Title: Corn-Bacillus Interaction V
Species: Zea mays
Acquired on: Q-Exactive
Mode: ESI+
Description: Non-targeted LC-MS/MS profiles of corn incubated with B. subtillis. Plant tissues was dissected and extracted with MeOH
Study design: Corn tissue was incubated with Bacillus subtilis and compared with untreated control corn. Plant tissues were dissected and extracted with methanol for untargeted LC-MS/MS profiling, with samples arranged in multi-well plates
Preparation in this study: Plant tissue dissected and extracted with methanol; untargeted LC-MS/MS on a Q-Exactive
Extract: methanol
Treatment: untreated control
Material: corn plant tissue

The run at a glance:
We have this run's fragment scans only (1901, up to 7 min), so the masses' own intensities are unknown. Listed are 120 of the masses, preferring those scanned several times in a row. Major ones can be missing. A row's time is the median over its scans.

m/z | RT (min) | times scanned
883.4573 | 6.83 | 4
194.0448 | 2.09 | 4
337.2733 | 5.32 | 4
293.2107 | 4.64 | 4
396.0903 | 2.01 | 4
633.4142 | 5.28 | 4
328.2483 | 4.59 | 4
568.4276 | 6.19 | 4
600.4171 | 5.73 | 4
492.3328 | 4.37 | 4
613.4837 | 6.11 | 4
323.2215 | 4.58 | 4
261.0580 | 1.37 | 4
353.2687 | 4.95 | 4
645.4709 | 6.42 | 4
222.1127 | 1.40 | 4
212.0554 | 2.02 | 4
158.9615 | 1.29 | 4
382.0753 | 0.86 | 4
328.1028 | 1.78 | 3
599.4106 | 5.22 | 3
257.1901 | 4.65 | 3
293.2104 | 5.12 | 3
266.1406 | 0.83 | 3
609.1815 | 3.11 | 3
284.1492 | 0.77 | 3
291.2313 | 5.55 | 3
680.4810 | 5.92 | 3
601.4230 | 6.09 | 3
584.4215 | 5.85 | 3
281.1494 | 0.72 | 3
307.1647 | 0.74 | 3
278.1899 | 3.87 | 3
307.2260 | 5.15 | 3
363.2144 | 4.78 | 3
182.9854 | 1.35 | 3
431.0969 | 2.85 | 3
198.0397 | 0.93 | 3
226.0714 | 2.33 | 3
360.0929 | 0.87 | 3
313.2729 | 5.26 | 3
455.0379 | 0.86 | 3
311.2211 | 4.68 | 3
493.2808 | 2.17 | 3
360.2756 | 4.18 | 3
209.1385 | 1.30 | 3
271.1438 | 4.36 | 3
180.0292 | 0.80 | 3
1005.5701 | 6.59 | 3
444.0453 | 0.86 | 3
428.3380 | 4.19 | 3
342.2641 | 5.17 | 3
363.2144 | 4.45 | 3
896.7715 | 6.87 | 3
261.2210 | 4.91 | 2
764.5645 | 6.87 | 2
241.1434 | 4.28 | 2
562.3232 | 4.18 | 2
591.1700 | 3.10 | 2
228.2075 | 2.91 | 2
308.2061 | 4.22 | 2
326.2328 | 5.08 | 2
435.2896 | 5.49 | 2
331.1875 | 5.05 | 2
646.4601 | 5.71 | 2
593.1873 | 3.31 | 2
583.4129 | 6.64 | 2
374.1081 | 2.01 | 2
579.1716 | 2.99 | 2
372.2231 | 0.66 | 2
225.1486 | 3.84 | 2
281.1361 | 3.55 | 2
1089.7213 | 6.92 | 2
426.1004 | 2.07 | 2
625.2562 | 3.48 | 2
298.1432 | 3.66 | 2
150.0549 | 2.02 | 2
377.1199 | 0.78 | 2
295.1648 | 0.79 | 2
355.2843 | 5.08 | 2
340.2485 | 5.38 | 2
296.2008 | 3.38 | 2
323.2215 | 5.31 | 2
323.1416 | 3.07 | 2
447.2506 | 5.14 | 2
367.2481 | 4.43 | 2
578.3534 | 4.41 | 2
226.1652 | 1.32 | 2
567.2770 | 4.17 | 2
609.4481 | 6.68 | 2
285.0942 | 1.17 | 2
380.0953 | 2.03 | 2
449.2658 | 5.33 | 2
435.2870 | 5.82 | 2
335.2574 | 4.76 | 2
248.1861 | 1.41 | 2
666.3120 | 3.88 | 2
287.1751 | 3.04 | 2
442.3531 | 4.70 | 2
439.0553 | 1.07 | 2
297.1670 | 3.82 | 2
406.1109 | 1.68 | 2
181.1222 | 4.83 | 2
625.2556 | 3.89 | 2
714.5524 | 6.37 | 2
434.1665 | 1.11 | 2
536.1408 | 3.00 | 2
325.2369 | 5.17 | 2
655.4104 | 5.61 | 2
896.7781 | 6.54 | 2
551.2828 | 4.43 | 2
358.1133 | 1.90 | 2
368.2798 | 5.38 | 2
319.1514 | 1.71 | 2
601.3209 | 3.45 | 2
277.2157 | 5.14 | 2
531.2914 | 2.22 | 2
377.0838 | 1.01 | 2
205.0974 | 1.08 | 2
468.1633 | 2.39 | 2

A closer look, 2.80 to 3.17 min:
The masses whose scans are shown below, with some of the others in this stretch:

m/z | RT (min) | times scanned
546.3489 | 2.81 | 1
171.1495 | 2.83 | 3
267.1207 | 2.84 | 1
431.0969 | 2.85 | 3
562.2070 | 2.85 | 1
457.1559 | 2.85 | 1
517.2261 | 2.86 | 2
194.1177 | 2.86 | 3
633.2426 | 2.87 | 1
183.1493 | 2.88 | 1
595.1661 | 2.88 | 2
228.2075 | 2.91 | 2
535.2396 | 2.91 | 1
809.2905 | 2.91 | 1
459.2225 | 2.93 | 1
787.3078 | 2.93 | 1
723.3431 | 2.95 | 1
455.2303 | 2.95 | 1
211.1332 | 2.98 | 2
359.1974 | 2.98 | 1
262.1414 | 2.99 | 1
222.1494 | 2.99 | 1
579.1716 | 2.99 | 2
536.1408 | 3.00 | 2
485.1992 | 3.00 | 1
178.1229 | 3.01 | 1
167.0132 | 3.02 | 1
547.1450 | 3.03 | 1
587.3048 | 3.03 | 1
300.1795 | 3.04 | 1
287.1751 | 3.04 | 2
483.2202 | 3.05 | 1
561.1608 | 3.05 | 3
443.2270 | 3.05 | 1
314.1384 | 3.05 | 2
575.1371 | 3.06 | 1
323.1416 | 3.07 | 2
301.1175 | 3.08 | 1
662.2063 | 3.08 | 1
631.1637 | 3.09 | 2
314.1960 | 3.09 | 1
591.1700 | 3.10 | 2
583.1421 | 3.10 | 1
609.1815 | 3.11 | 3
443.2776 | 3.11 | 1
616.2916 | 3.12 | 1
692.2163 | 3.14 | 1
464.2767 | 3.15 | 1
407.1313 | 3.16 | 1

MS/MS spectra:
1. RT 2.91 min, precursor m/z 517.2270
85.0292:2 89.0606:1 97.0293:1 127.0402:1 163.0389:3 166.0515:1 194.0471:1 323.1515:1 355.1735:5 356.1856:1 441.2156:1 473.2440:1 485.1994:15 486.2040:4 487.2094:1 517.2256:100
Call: Ion C22H38NaO12+, likely [M+Na]+ of C22H38O12; structure open. Confidence 0.82.
Assigned peaks: 85.0292 = C4H5O2+; 89.0606 = C4H9O2+; 163.0389 = C9H7O3+; 355.1735 = C16H28NaO7+; 485.1994 = C21H34NaO11+ (loss of CH4O); 517.2256 = precursor

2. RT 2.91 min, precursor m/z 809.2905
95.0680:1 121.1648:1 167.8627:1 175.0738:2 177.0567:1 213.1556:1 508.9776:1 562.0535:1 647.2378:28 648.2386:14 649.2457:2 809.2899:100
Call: Ion C42H46N2NaO13+, likely [M+Na]+ of C42H46N2O13; structure open. Confidence 0.89. Class: Lignan glycosides. This ion alone may not settle the call.
Assigned peaks: 175.0738 = C9H12NaO2+; 649.2457 = C39H37O9+; 809.2899 = precursor

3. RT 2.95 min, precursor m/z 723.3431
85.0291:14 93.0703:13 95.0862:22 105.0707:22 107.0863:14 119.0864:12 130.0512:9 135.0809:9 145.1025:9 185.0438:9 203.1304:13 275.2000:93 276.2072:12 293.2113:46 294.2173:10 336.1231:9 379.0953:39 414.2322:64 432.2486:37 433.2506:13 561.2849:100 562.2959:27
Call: Fragments with one fitting formula: 135.0809 C9H11O+, 119.0864 C9H11+, 107.0863 C8H11+, 105.0707 C8H9+, 95.0862 C7H11+, 93.0703 C7H9+, 85.0291 C4H5O2+.

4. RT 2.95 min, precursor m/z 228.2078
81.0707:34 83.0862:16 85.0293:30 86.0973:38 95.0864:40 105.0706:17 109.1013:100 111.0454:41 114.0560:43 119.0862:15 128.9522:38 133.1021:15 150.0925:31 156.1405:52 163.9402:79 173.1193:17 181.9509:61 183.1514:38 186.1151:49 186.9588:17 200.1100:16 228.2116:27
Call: Tentative composition C12H26N3O+. This scan alone may not settle the call.

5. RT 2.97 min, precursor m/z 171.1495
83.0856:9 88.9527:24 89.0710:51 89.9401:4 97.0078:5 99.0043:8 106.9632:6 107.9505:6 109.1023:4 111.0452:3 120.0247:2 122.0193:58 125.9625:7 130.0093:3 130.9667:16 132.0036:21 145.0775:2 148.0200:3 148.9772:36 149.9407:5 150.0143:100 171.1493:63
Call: Tentative composition C9H19N2O+. The call may need more than this one scan. Some main peaks are unassigned, so the spectrum may be mixed.

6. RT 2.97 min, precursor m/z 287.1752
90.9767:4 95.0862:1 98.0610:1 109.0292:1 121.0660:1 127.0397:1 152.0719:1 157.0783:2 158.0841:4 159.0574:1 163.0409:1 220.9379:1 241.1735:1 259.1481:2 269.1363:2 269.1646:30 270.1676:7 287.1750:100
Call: Tentative composition C17H23N2O2+. Confidence 0.51.
Assigned peaks: 158.0841 = C10H10N2+•; 269.1646 = C17H21N2O+ (loss of H2O); 287.1750 = precursor

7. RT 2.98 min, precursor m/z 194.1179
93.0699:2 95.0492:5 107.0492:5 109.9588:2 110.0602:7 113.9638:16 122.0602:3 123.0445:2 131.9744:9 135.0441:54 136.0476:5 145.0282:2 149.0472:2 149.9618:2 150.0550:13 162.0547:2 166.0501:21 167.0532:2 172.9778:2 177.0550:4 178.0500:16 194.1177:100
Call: Ion C11H16NO2+, likely [M+H]+ of C11H15NO2; structure open. Confidence 0.73.
Assigned peaks: 95.0492 = C6H7O+ (loss of C5H9NO); 107.0492 = C7H7O+ (loss of C4H9NO); 110.0602 = C6H8NO+ (loss of C5H8O); 122.0602 = C7H8NO+ (loss of C4H8O); 135.0441 = C8H7O2+ (loss of C3H9N); 150.0550 = C8H8NO2+ (loss of C3H8); 194.1177 = precursor

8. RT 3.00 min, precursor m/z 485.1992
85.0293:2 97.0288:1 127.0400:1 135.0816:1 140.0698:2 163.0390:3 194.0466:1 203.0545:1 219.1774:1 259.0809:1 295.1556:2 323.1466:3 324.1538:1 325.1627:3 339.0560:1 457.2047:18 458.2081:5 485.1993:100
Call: Tentative composition C21H34NaO11+. This scan alone may not settle the call. Confidence 0.83.
Assigned peaks: 85.0293 = C4H5O2+; 163.0390 = C9H7O3+; 259.0809 = C11H15O7+; 295.1556 = C16H23O5+; 323.1466 = C15H24NaO6+; 457.2047 = C20H34NaO10+ (loss of CO); 485.1993 = precursor

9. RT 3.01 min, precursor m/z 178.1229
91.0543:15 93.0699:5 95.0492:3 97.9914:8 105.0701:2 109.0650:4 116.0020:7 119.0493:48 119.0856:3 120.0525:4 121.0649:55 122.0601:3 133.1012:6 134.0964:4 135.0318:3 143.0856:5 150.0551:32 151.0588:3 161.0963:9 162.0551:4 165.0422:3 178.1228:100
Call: Composition C11H16NO+; not identified further. Confidence 0.96.
Assigned peaks: 91.0543 = C7H7+ (loss of C4H9NO); 93.0699 = C7H9+ (loss of C4H7NO); 95.0492 = C6H7O+ (loss of C5H9N); 109.0650 = C7H9O+ (loss of C4H7N); 119.0493 = C8H7O+ (loss of C3H9N); 119.0856 = C9H11+ (loss of C2H5NO); 121.0649 = C8H9O+ (loss of C3H7N); 122.0601 = C7H8NO+ (loss of C4H8); 133.1012 = C10H13+ (loss of CH3NO); 134.0964 = C9H12N+ (loss of C2H4O); 143.0856 = C11H11+ (loss of H2O + NH3); 161.0963 = C11H13O+ (loss of NH3); 178.1228 = precursor

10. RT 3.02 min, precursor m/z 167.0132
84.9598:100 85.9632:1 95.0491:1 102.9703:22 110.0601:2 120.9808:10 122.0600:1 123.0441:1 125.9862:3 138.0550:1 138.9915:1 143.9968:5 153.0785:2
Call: Reads as inorganic or metal-containing ion. Confidence 0.80.

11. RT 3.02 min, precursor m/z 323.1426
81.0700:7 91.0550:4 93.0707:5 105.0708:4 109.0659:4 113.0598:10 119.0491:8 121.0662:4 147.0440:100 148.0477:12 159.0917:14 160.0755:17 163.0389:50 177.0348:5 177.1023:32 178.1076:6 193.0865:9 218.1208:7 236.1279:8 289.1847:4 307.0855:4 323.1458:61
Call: Formula candidates: C16H23N2O3S+ 0.35. Fragments with one fitting formula: 159.0917 C10H11N2+, 81.0700 C6H9+.

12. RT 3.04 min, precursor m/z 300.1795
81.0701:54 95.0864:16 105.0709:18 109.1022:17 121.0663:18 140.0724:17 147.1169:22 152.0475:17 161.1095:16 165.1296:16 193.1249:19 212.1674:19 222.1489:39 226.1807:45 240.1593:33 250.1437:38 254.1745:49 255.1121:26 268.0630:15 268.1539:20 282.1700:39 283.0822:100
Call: Tentative composition C15H26NO5+. Confidence 0.63.
Assigned peaks: 81.0701 = C6H9+; 95.0864 = C7H11+; 109.1022 = C8H13+; 147.1169 = C11H15+; 152.0475 = C8H8O3+•; 222.1489 = C13H20NO2+ (loss of C2H6O3); 226.1807 = C13H24NO2+ (loss of C2H2O3); 240.1593 = C13H22NO3+ (loss of C2H4O2); 250.1437 = C14H20NO3+; 254.1745 = C14H24NO3+ (loss of CH2O2); 268.1539 = C14H22NO4+ (loss of CH4O); 282.1700 = C15H24NO4+ (loss of H2O)

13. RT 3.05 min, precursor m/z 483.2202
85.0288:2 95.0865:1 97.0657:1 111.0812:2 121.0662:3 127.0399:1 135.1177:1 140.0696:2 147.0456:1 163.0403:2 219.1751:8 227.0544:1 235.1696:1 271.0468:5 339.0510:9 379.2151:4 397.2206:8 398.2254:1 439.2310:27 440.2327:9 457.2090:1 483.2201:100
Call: Tentative composition C22H36NaO10+. Confidence 0.56.
Assigned peaks: 85.0288 = C4H5O2+; 97.0657 = C6H9O+; 111.0812 = C7H11O+; 127.0399 = C6H7O3+; 219.1751 = C15H23O+; 227.0544 = C10H11O6+; 235.1696 = C15H23O2+; 397.2206 = C19H34NaO7+ (loss of C3H2O3); 439.2310 = C21H36NaO8+ (loss of CO2); 483.2201 = precursor

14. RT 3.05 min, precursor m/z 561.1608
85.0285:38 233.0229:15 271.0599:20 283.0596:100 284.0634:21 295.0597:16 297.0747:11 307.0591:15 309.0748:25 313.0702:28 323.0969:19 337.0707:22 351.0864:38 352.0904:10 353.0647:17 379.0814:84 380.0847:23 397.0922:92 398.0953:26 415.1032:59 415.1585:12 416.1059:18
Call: cassiaoccidentalin A, CC1OC(c2c(O)cc3oc(-c4ccc(O)cc4)cc(=O)c3c2O)C(OC2OC(C)C(O)C(O)C2O)C(=O)C1O or a close isomer (C27H28O13, [M+H]+). Confidence 0.92.
Assigned peaks: 85.0285 = C4H5O2+; 271.0599 = C15H11O5+; 283.0596 = C16H11O5+; 295.0597 = C17H11O5+; 297.0747 = C17H13O5+; 307.0591 = C18H11O5+; 309.0748 = C18H13O5+; 313.0702 = C17H13O6+; 323.0969 = C12H19O10+; 337.0707 = C19H13O6+; 351.0864 = C20H15O6+; 353.0647 = C19H13O7+; 379.0814 = C21H15O7+; 397.0922 = C21H17O8+; 415.1032 = C21H19O9+
Possible structures for C27H28O13 [M+H]+ (probability): cassiaoccidentalin A, CC1OC(c2c(O)cc3oc(-c4ccc(O)cc4)cc(=O)c3c2O)C(OC2OC(C)C(O)C(O)C2O)C(=O)C1O: 0.17; CC1OC(c2c(O)cc(O)c3c(=O)cc(-c4ccc(O)cc4)oc23)C(OC2OC(C)C(O)C(O)C2O)C(=O)C1O: 0.04; something else: 0.79

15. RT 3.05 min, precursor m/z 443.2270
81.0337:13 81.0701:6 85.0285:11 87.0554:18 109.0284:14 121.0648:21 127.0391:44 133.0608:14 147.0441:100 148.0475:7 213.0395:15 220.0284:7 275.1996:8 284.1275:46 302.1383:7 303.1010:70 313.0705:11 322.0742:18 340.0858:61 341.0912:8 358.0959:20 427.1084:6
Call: Tentative composition C22H35O9+. This scan alone may not settle the call.

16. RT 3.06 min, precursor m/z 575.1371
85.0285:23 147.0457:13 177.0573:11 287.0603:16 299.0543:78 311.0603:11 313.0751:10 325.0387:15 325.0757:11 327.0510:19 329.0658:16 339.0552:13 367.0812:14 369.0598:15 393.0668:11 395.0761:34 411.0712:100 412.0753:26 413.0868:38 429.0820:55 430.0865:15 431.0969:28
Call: Ion C27H27O14+, likely [M+H]+ of C27H26O14; structure open. Confidence 0.85.
Assigned peaks: 85.0285 = C4H5O2+; 287.0603 = C8H15O11+; 299.0543 = C16H11O6+; 311.0603 = C10H15O11+; 313.0751 = C10H17O11+; 325.0387 = C10H13O12+; 325.0757 = C11H17O11+; 327.0510 = C17H11O7+; 329.0658 = C17H13O7+; 339.0552 = C11H15O12+; 367.0812 = C20H15O7+; 369.0598 = C19H13O8+; 393.0668 = C14H17O13+; 395.0761 = C21H15O8+; 411.0712 = C21H15O9+; 413.0868 = C21H17O9+; 429.0820 = C21H17O10+; 431.0969 = C21H19O10+

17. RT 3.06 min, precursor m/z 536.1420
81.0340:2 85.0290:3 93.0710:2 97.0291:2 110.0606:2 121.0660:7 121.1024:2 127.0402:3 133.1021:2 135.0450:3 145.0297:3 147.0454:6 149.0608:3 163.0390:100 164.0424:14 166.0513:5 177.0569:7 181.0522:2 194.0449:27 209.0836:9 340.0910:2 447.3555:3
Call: Composition C24H26NO13+; not identified further. Confidence 0.99.
Assigned peaks: 163.0390 = C9H7O3+; 194.0449 = C9H8NO4+

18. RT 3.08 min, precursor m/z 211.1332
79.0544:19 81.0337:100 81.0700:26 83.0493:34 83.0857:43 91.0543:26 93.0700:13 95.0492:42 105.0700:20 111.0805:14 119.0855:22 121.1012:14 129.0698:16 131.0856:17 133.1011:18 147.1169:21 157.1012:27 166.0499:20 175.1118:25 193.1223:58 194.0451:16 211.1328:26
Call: Composition C12H19O3+; not identified further. Confidence 1.00.
Assigned peaks: 79.0544 = C6H7+; 81.0337 = C5H5O+; 81.0700 = C6H9+; 83.0493 = C5H7O+; 83.0857 = C6H11+; 91.0543 = C7H7+; 93.0700 = C7H9+; 95.0492 = C6H7O+; 105.0700 = C8H9+; 111.0805 = C7H11O+; 119.0855 = C9H11+ (loss of C3H8O3); 129.0698 = C10H9+; 131.0856 = C10H11+; 133.1011 = C10H13+ (loss of C2H6O3); 147.1169 = C11H15+ (loss of CH2O2 + H2O); 157.1012 = C12H13+ (loss of 3 H2O); 175.1118 = C12H15O+ (loss of 2 H2O); 193.1223 = C12H17O2+ (loss of H2O); 211.1328 = precursor
Possible structures for C12H18O3 [M+H]+ (probability): 2-furan-octanoic acid, O=C(O)CCCCCCCc1ccco1: 0.41; something else: 0.59

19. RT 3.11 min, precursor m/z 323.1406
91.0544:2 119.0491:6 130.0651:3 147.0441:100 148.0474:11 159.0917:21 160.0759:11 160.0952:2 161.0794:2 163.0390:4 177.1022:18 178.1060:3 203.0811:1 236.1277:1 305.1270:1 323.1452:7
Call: C19H18N2O3, seen as [M+H]+; assigned to N-(p-Coumaroyl) serotonin, O=C(C=Cc1ccc(O)cc1)NCCc1c[nH]c2ccc(O)cc12. Confidence 0.93. Class: Indoles and derivatives.
Assigned peaks: 119.0491 = C8H7O+; 147.0441 = C9H7O2+ coumaroyl acylium; 159.0917 = C10H11N2+; 160.0759 = C10H10NO+; 177.1022 = C10H13N2O+
Possible structures for C19H18N2O3 [M+H]+ (probability): N-(p-Coumaroyl) serotonin, O=C(C=Cc1ccc(O)cc1)NCCc1c[nH]c2ccc(O)cc12: 0.93; something else: 0.07

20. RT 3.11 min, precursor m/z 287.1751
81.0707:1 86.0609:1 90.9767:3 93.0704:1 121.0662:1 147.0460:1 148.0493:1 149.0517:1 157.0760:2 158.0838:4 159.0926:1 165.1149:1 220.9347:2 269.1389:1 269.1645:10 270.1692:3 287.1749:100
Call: Tentative composition C17H23N2O2+. Confidence 0.51.
Assigned peaks: 81.0707 = C6H9+; 86.0609 = C4H8NO+; 93.0704 = C7H9+; 157.0760 = C10H9N2+; 158.0838 = C10H10N2+•; 159.0926 = C10H11N2+; 269.1645 = C17H21N2O+ (loss of H2O); 287.1749 = precursor

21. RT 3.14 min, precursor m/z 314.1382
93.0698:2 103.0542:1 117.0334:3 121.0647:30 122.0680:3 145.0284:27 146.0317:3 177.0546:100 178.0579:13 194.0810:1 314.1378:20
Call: C18H19NO4, seen as [M+H]+. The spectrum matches feruloyltyramine, COc1cc(C=CC(O)=NCCc2ccc(O)cc2)ccc1O (MSI level 2).
Assigned peaks: 93.0698 = C7H9+; 117.0334 = C8H5O+; 121.0647 = C8H9O+; 145.0284 = C9H5O2+; 177.0546 = C10H9O3+; 194.0810 = C10H12NO3+; 314.1378 = precursor

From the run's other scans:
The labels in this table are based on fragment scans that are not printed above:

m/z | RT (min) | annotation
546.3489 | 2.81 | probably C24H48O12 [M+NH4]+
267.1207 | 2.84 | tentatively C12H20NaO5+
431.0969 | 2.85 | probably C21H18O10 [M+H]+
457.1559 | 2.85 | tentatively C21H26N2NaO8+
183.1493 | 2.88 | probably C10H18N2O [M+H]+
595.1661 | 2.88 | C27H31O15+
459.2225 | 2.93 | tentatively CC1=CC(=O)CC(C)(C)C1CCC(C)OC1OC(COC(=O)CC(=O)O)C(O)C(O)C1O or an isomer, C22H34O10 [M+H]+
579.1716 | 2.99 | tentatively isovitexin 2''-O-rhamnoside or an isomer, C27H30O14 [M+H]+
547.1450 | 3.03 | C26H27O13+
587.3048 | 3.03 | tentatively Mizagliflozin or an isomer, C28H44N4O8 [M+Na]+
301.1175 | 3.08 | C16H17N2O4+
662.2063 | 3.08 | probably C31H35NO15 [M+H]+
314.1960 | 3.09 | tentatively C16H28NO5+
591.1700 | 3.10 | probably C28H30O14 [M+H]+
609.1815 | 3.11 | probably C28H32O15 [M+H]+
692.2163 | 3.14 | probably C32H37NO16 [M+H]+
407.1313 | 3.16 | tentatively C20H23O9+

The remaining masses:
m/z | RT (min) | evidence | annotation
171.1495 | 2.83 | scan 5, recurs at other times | tentatively C9H19N2O+ (the spectrum may be mixed) (perhaps background, or a peak's tail)
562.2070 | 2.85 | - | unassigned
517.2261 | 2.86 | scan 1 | probably C22H38O12 [M+Na]+
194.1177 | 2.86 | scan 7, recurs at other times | probably C11H15NO2 [M+H]+ (perhaps background, or a peak's tail)
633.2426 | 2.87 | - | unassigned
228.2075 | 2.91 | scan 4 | tentatively C12H26N3O+
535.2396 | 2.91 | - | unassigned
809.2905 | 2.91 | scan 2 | probably C42H46N2O13 [M+Na]+
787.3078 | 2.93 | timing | probably [M+H]+ of the molecule that gives 809.2905 (C42H46N2O13)
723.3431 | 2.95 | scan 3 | unassigned
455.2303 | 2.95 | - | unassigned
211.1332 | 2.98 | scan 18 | C12H19O3+
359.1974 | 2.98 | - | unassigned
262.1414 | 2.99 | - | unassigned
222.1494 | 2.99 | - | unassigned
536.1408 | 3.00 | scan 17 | C24H26NO13+
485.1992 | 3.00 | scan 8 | tentatively C21H34NaO11+
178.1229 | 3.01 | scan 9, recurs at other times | C11H16NO+ (perhaps background, or a peak's tail)
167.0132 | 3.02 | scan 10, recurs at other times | probably an inorganic or metal-containing ion (perhaps background, or a peak's tail)
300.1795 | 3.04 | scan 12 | tentatively C15H26NO5+
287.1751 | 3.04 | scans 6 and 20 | tentatively C17H23N2O2+
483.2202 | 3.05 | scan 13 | tentatively C22H36NaO10+
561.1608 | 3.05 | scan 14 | cassiaoccidentalin A or an isomer, C27H28O13 [M+H]+
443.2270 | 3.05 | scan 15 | tentatively C22H35O9+
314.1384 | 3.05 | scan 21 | putatively feruloyltyramine, C18H19NO4 [M+H]+
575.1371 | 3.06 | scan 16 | probably C27H26O14 [M+H]+
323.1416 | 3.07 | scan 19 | N-(p-Coumaroyl) serotonin, C19H18N2O3 [M+H]+
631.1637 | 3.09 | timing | probably [M+Na]+ of the molecule that gives 609.1815 (C28H32O15)
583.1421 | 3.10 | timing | probably [M+Na]+ of the molecule that gives 561.1608 (cassiaoccidentalin A or an isomer)
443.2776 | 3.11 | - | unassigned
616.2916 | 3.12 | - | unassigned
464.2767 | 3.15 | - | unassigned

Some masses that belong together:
- At 2.91 min, 2 masses probably come from one molecule, C42H46N2O13: 809.2905 [M+Na]+ and 787.3078 [M+H]+.
- At 3.05 min, 2 masses probably come from one molecule, cassiaoccidentalin A or an isomer (C27H28O13): 561.1608 [M+H]+ and 583.1421 [M+Na]+.
- At 3.11 min, 2 masses probably come from one molecule, C28H32O15: 609.1815 [M+H]+ and 631.1637 [M+Na]+.